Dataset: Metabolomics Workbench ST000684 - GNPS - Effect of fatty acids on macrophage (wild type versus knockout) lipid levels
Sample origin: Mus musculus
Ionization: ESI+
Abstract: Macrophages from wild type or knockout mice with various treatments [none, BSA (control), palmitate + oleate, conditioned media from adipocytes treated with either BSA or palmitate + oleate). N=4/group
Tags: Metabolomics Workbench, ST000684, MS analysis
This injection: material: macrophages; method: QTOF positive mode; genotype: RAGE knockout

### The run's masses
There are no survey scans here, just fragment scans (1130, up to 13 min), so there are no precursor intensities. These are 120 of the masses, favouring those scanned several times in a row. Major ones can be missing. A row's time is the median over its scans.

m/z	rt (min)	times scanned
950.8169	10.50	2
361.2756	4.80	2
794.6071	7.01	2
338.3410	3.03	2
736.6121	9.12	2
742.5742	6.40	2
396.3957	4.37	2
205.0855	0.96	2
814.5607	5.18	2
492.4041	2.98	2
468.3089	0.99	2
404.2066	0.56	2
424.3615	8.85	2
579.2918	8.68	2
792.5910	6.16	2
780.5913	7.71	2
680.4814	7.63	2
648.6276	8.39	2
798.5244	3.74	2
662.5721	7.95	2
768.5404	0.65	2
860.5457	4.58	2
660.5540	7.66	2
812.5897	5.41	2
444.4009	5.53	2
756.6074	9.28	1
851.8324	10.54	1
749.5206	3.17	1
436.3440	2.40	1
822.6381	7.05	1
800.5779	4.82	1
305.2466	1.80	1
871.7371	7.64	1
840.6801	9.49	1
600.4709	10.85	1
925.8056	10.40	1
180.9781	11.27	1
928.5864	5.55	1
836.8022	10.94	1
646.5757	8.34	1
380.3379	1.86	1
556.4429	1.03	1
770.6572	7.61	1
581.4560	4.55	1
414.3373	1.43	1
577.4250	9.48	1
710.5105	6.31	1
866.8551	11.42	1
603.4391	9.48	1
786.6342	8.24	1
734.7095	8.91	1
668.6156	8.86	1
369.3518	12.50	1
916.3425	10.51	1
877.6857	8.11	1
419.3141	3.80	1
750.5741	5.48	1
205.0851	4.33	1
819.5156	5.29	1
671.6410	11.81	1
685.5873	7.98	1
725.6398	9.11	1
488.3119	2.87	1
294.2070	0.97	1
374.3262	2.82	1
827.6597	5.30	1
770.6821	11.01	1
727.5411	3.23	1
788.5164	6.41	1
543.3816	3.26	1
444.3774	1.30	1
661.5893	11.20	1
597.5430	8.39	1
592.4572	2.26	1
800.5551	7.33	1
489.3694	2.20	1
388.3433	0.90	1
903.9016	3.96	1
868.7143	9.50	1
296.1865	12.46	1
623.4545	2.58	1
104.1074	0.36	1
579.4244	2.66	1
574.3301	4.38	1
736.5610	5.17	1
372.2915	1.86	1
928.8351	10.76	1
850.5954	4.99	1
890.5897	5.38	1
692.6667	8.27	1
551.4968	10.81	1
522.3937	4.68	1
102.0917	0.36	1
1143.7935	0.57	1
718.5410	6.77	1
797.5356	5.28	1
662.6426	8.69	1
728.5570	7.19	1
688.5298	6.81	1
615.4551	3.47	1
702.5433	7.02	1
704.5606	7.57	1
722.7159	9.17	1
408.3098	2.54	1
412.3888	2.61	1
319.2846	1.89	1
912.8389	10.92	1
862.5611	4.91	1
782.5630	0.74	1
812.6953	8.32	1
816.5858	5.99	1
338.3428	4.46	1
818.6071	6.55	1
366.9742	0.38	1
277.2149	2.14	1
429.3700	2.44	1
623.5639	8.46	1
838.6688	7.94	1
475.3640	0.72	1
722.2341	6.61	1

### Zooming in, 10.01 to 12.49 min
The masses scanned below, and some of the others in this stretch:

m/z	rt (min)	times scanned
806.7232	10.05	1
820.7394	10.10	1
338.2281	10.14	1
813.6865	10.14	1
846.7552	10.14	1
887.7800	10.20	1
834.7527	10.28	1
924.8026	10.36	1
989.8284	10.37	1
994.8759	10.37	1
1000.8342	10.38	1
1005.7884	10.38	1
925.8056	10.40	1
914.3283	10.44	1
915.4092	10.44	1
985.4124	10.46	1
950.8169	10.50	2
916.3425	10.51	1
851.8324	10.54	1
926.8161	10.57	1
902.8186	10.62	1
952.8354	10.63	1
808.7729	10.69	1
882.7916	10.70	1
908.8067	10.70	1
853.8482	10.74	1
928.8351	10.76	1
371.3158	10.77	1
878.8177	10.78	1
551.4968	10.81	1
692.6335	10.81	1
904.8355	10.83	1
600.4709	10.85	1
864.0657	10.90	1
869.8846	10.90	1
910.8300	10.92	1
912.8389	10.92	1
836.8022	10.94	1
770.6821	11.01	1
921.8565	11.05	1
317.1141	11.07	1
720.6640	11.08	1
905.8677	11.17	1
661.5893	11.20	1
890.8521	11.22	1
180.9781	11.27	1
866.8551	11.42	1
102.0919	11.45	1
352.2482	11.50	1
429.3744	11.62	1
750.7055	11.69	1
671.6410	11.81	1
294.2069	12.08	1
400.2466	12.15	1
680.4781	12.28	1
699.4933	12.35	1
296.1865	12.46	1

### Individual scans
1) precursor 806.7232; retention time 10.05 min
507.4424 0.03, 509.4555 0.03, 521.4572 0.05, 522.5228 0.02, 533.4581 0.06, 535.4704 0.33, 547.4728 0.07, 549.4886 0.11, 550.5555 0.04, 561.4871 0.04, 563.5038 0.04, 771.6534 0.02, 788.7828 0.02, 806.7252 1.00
[M+NH4]+ of TG 47:2, C50H92O6 (rule-based lipid annotation).
Peaks:
806.7252 precursor
563.5038 C36H67O4+
561.4871 C36H65O4+
550.5555 C36H72NO2+
549.4886 C35H65O4+
547.4728 C35H63O4+
535.4704 C34H63O4+
533.4581 C34H61O4+
522.5228 C34H68NO2+
521.4572 C33H61O4+
509.4555 C32H61O4+
507.4424 C32H59O4+

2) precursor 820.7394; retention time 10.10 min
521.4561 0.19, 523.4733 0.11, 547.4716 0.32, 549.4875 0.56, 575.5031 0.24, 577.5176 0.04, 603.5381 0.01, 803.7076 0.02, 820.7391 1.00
[M+NH4]+ of TG 48:2, C51H94O6 (rule-based lipid annotation).
Peaks:
820.7391 precursor
803.7076 C51H95O6+ (loss of NH3)
577.5176 C37H69O4+
575.5031 C37H67O4+
549.4875 C35H65O4+
547.4716 C35H63O4+
523.4733 C33H63O4+
521.4561 C33H61O4+

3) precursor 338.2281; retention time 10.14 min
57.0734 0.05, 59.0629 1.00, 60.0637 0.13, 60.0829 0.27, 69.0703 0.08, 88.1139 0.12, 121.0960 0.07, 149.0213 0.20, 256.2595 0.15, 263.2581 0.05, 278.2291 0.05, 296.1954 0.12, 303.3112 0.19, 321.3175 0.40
By mass alone: 121.0960 C4H13N2O2+, 69.0703 C5H9+.

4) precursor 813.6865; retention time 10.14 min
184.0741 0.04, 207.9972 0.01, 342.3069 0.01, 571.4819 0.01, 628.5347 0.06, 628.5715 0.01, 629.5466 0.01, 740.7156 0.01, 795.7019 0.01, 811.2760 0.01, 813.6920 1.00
Level 3: SM 42:2;O2 | C47H93N2O6P | [M+H]+. Sum composition; the individual chains are not resolved.
Peaks:
813.6920 precursor
571.4819 C34H68O4P+
184.0741 C5H15NO4P+

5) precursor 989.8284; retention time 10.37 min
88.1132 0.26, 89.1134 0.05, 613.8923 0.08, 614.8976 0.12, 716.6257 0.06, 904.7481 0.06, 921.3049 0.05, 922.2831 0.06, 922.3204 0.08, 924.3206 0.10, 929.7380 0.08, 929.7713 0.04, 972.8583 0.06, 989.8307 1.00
Ion formula probably C63H109N2O6+. Another ion of the same compound would help confirm this.

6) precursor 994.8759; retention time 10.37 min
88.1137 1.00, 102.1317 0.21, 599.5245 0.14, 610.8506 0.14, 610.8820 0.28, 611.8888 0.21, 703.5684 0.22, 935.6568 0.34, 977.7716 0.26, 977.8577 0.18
Ion formula probably C64H116NO6+. This scan alone may not settle the call.

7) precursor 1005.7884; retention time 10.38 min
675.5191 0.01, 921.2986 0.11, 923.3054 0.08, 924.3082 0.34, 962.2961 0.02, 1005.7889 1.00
Ion formula C65H106NaO6+; adduct and structure open. Another ion of the same compound would help confirm this.

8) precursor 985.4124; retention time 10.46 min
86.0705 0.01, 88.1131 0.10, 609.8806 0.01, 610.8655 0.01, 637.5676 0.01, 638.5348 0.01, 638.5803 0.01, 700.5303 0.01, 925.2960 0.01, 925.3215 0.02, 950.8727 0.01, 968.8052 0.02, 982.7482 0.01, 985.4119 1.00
By mass alone: 88.1131 C5H14N+, 86.0705 C3H8N3+.

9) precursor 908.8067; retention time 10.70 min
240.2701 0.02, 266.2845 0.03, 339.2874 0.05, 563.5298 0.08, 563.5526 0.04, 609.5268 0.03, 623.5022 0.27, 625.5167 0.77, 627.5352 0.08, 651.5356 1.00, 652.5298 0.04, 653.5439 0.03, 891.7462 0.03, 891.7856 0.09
Ion C59H106NO5+, likely [M+NH4]+ of C59H102O5; structure open. Confidence 0.88. Likely class: Glycerolipids. This scan alone may not settle the call.
Peaks:
891.7856 C59H103O5+ (loss of NH3)
651.5356 C43H71O4+
627.5352 C41H71O4+
625.5167 C41H69O4+
623.5022 C41H67O4+
563.5526 C41H71+
339.2874 C21H39O3+

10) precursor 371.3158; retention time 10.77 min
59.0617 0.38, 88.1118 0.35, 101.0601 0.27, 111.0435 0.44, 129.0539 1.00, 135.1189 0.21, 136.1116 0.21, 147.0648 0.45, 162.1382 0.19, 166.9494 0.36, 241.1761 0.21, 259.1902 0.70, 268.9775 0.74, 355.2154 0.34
Ion formula C22H43O4+; adduct and structure open.

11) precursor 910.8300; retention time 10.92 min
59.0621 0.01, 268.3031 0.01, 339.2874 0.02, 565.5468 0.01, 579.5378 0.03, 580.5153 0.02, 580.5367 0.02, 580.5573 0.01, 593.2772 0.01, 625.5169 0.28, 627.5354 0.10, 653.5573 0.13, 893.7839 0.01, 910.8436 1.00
Ion formula probably C59H108NO5+.
Peaks:
627.5354 C41H71O4+
625.5169 C41H69O4+
339.2874 C21H39O3+

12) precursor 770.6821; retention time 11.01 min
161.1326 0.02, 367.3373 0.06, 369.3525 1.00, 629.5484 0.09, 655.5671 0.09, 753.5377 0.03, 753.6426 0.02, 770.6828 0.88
Tentatively the lipid CE 26:6 (C53H84O2, [M+NH4]+). Confidence 0.62.
Peaks:
770.6828 precursor
369.3525 C27H45+
367.3373 C27H43+

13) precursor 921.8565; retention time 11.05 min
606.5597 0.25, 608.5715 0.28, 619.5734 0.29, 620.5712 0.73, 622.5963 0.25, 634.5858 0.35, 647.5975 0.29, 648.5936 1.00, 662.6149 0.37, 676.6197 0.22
Ion formula probably C57H113N2O6+. Another ion of the same compound would help confirm this. Confidence 0.87.
Peaks:
676.6197 C43H82NO4+
648.5936 C41H78NO4+
619.5734 C39H75N2O3+

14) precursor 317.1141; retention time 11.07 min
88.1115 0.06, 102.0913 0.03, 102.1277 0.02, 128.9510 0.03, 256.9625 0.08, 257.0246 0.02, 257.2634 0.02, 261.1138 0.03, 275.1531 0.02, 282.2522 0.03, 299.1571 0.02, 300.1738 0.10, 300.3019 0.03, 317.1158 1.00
By mass alone: 102.1277 C6H16N+, 88.1115 C5H14N+.

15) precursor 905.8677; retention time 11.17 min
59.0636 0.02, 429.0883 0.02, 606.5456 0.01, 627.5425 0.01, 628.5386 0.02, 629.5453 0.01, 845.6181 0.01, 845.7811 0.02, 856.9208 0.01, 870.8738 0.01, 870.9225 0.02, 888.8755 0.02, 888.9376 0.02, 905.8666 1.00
Ion formula probably C57H113N2O5+. Another ion of the same compound would help confirm this.

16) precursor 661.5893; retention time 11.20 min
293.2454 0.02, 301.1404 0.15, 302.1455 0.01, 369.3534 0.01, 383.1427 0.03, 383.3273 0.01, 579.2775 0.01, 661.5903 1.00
Ion formula probably C44H78NaO2+. Another ion of the same compound would help confirm this.

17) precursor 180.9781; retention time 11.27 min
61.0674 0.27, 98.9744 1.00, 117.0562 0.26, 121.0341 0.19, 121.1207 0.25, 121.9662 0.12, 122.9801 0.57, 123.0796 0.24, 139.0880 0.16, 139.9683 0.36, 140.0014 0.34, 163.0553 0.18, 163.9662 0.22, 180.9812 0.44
Reads as inorganic or metal-containing ion. This scan alone may not settle the call. Confidence 0.71.

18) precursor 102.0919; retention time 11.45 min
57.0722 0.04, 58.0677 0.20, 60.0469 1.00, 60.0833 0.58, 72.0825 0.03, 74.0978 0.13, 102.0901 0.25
Ion formula probably C5H12NO+.

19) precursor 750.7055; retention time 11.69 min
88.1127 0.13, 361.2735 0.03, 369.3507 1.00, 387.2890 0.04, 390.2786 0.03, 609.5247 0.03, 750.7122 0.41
Tentatively the lipid CE 24:2 (C51H88O2, [M+NH4]+). Confidence 0.88.
Peaks:
750.7122 precursor
369.3507 C27H45+

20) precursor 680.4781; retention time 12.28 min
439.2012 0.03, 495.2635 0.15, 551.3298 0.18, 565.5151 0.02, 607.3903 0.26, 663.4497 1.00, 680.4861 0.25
[M+NH4]+ of C42H63O4P; probably Tris(2,4-di-tert-butylphenyl)phosphate, CC(C)(C)c1ccc(OP(=O)(Oc2ccc(C(C)(C)C)cc2C(C)(C)C)Oc2ccc(C(C)(C)C)cc2C(C)(C)C)c(C(C)(C)C)c1 or a near isomer. Confidence 0.78. Likely class: Organic phosphoric acids and derivatives.
Possible structures for C42H63O4P [M+NH4]+ (probability):
36% Tris(2,4-di-tert-butylphenyl)phosphate, CC(C)(C)c1ccc(OP(=O)(Oc2ccc(C(C)(C)C)cc2C(C)(C)C)Oc2ccc(C(C)(C)C)cc2C(C)(C)C)c(C(C)(C)C)c1
4% tris(3,5-ditert-butylphenyl) phosphate, CC(C)(C)c1cc(OP(=O)(Oc2cc(C(C)(C)C)cc(C(C)(C)C)c2)Oc2cc(C(C)(C)C)cc(C(C)(C)C)c2)cc(C(C)(C)C)c1
60% not listed
Peaks:
680.4861 precursor
663.4497 C42H64O4P+ (loss of NH3)
607.3903 C38H56O4P+ (loss of C4H11N)
551.3298 C34H48O4P+
495.2635 C30H40O4P+

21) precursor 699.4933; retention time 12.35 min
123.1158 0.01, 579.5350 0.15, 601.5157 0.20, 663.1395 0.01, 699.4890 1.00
Ion C37H73NaO8P+, likely [M+Na]+ of C37H73O8P; structure open. Confidence 0.75. Likely class: Glycerophospholipids. This scan alone may not settle the call.
Peaks:
699.4890 precursor
601.5157 C37H70NaO4+ (loss of H3PO4)
579.5350 C35H72NaO4+

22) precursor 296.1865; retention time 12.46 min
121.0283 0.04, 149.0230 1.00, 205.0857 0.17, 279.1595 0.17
[M+NH4]+ of C16H22O4; probably Dibutyl phthalate, CCCCOC(=O)c1ccccc1C(=O)OCCCC or a near isomer. Confidence 0.90. Likely class: Benzene and substituted derivatives.
Possible structures for C16H22O4 [M+NH4]+ (probability):
45% Dibutyl phthalate, CCCCOC(=O)c1ccccc1C(=O)OCCCC
3% Diisobutyl phthalate, CC(C)COC(=O)c1ccccc1C(=O)OCC(C)C
52% not listed
Peaks:
279.1595 C16H23O4+ (loss of NH3)
149.0230 C8H5O3+

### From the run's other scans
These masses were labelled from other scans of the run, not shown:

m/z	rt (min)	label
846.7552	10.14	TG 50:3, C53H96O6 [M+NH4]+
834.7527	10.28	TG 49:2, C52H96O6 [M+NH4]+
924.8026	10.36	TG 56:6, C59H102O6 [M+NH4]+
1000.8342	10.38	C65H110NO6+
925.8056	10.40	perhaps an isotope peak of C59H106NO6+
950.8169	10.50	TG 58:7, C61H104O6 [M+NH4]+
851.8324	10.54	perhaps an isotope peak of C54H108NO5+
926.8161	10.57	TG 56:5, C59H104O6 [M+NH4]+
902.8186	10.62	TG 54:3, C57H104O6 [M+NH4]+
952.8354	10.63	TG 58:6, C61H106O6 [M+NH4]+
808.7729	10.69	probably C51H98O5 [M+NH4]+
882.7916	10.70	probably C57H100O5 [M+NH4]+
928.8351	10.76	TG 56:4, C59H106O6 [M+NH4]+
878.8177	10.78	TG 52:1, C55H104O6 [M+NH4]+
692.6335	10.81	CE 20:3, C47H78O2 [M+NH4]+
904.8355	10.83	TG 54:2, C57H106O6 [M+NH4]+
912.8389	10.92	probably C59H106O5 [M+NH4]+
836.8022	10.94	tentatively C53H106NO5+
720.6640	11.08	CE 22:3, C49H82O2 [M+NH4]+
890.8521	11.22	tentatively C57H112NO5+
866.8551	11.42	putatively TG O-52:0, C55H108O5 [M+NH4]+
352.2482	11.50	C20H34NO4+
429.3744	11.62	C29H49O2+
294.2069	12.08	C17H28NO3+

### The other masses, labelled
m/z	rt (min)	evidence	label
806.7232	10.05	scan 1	TG 47:2, C50H92O6 [M+NH4]+
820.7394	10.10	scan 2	TG 48:2, C51H94O6 [M+NH4]+
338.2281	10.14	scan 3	not assigned
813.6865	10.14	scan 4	SM 42:2;O2, C47H93N2O6P [M+H]+
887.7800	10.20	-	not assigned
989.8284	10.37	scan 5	tentatively C63H109N2O6+
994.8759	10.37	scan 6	tentatively C64H116NO6+
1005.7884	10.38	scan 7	probably C65H106NaO6+
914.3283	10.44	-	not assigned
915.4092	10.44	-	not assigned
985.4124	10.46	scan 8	not assigned
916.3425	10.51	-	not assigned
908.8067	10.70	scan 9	probably C59H102O5 [M+NH4]+
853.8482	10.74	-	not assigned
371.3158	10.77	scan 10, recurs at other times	probably C22H43O4+ (perhaps background, or a peak's tail)
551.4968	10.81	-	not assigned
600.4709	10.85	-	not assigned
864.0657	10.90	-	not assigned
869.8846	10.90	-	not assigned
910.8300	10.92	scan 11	tentatively C59H108NO5+
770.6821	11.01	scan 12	tentatively CE 26:6, C53H84O2 [M+NH4]+
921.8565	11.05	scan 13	tentatively C57H113N2O6+
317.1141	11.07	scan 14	not assigned
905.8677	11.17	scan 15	tentatively C57H113N2O5+
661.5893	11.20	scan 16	tentatively C44H78NaO2+
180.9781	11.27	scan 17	probably an inorganic or metal-containing ion
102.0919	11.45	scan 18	tentatively C5H12NO+
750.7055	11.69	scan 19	tentatively CE 24:2, C51H88O2 [M+NH4]+
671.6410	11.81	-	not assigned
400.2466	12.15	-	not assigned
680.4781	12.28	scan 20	likely Tris(2,4-di-tert-butylphenyl)phosphate or an isomer, C42H63O4P [M+NH4]+, usually a lab contaminant
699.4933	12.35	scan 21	probably C37H73O8P [M+Na]+
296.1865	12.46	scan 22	likely Dibutyl phthalate or an isomer, C16H22O4 [M+NH4]+, usually a lab contaminant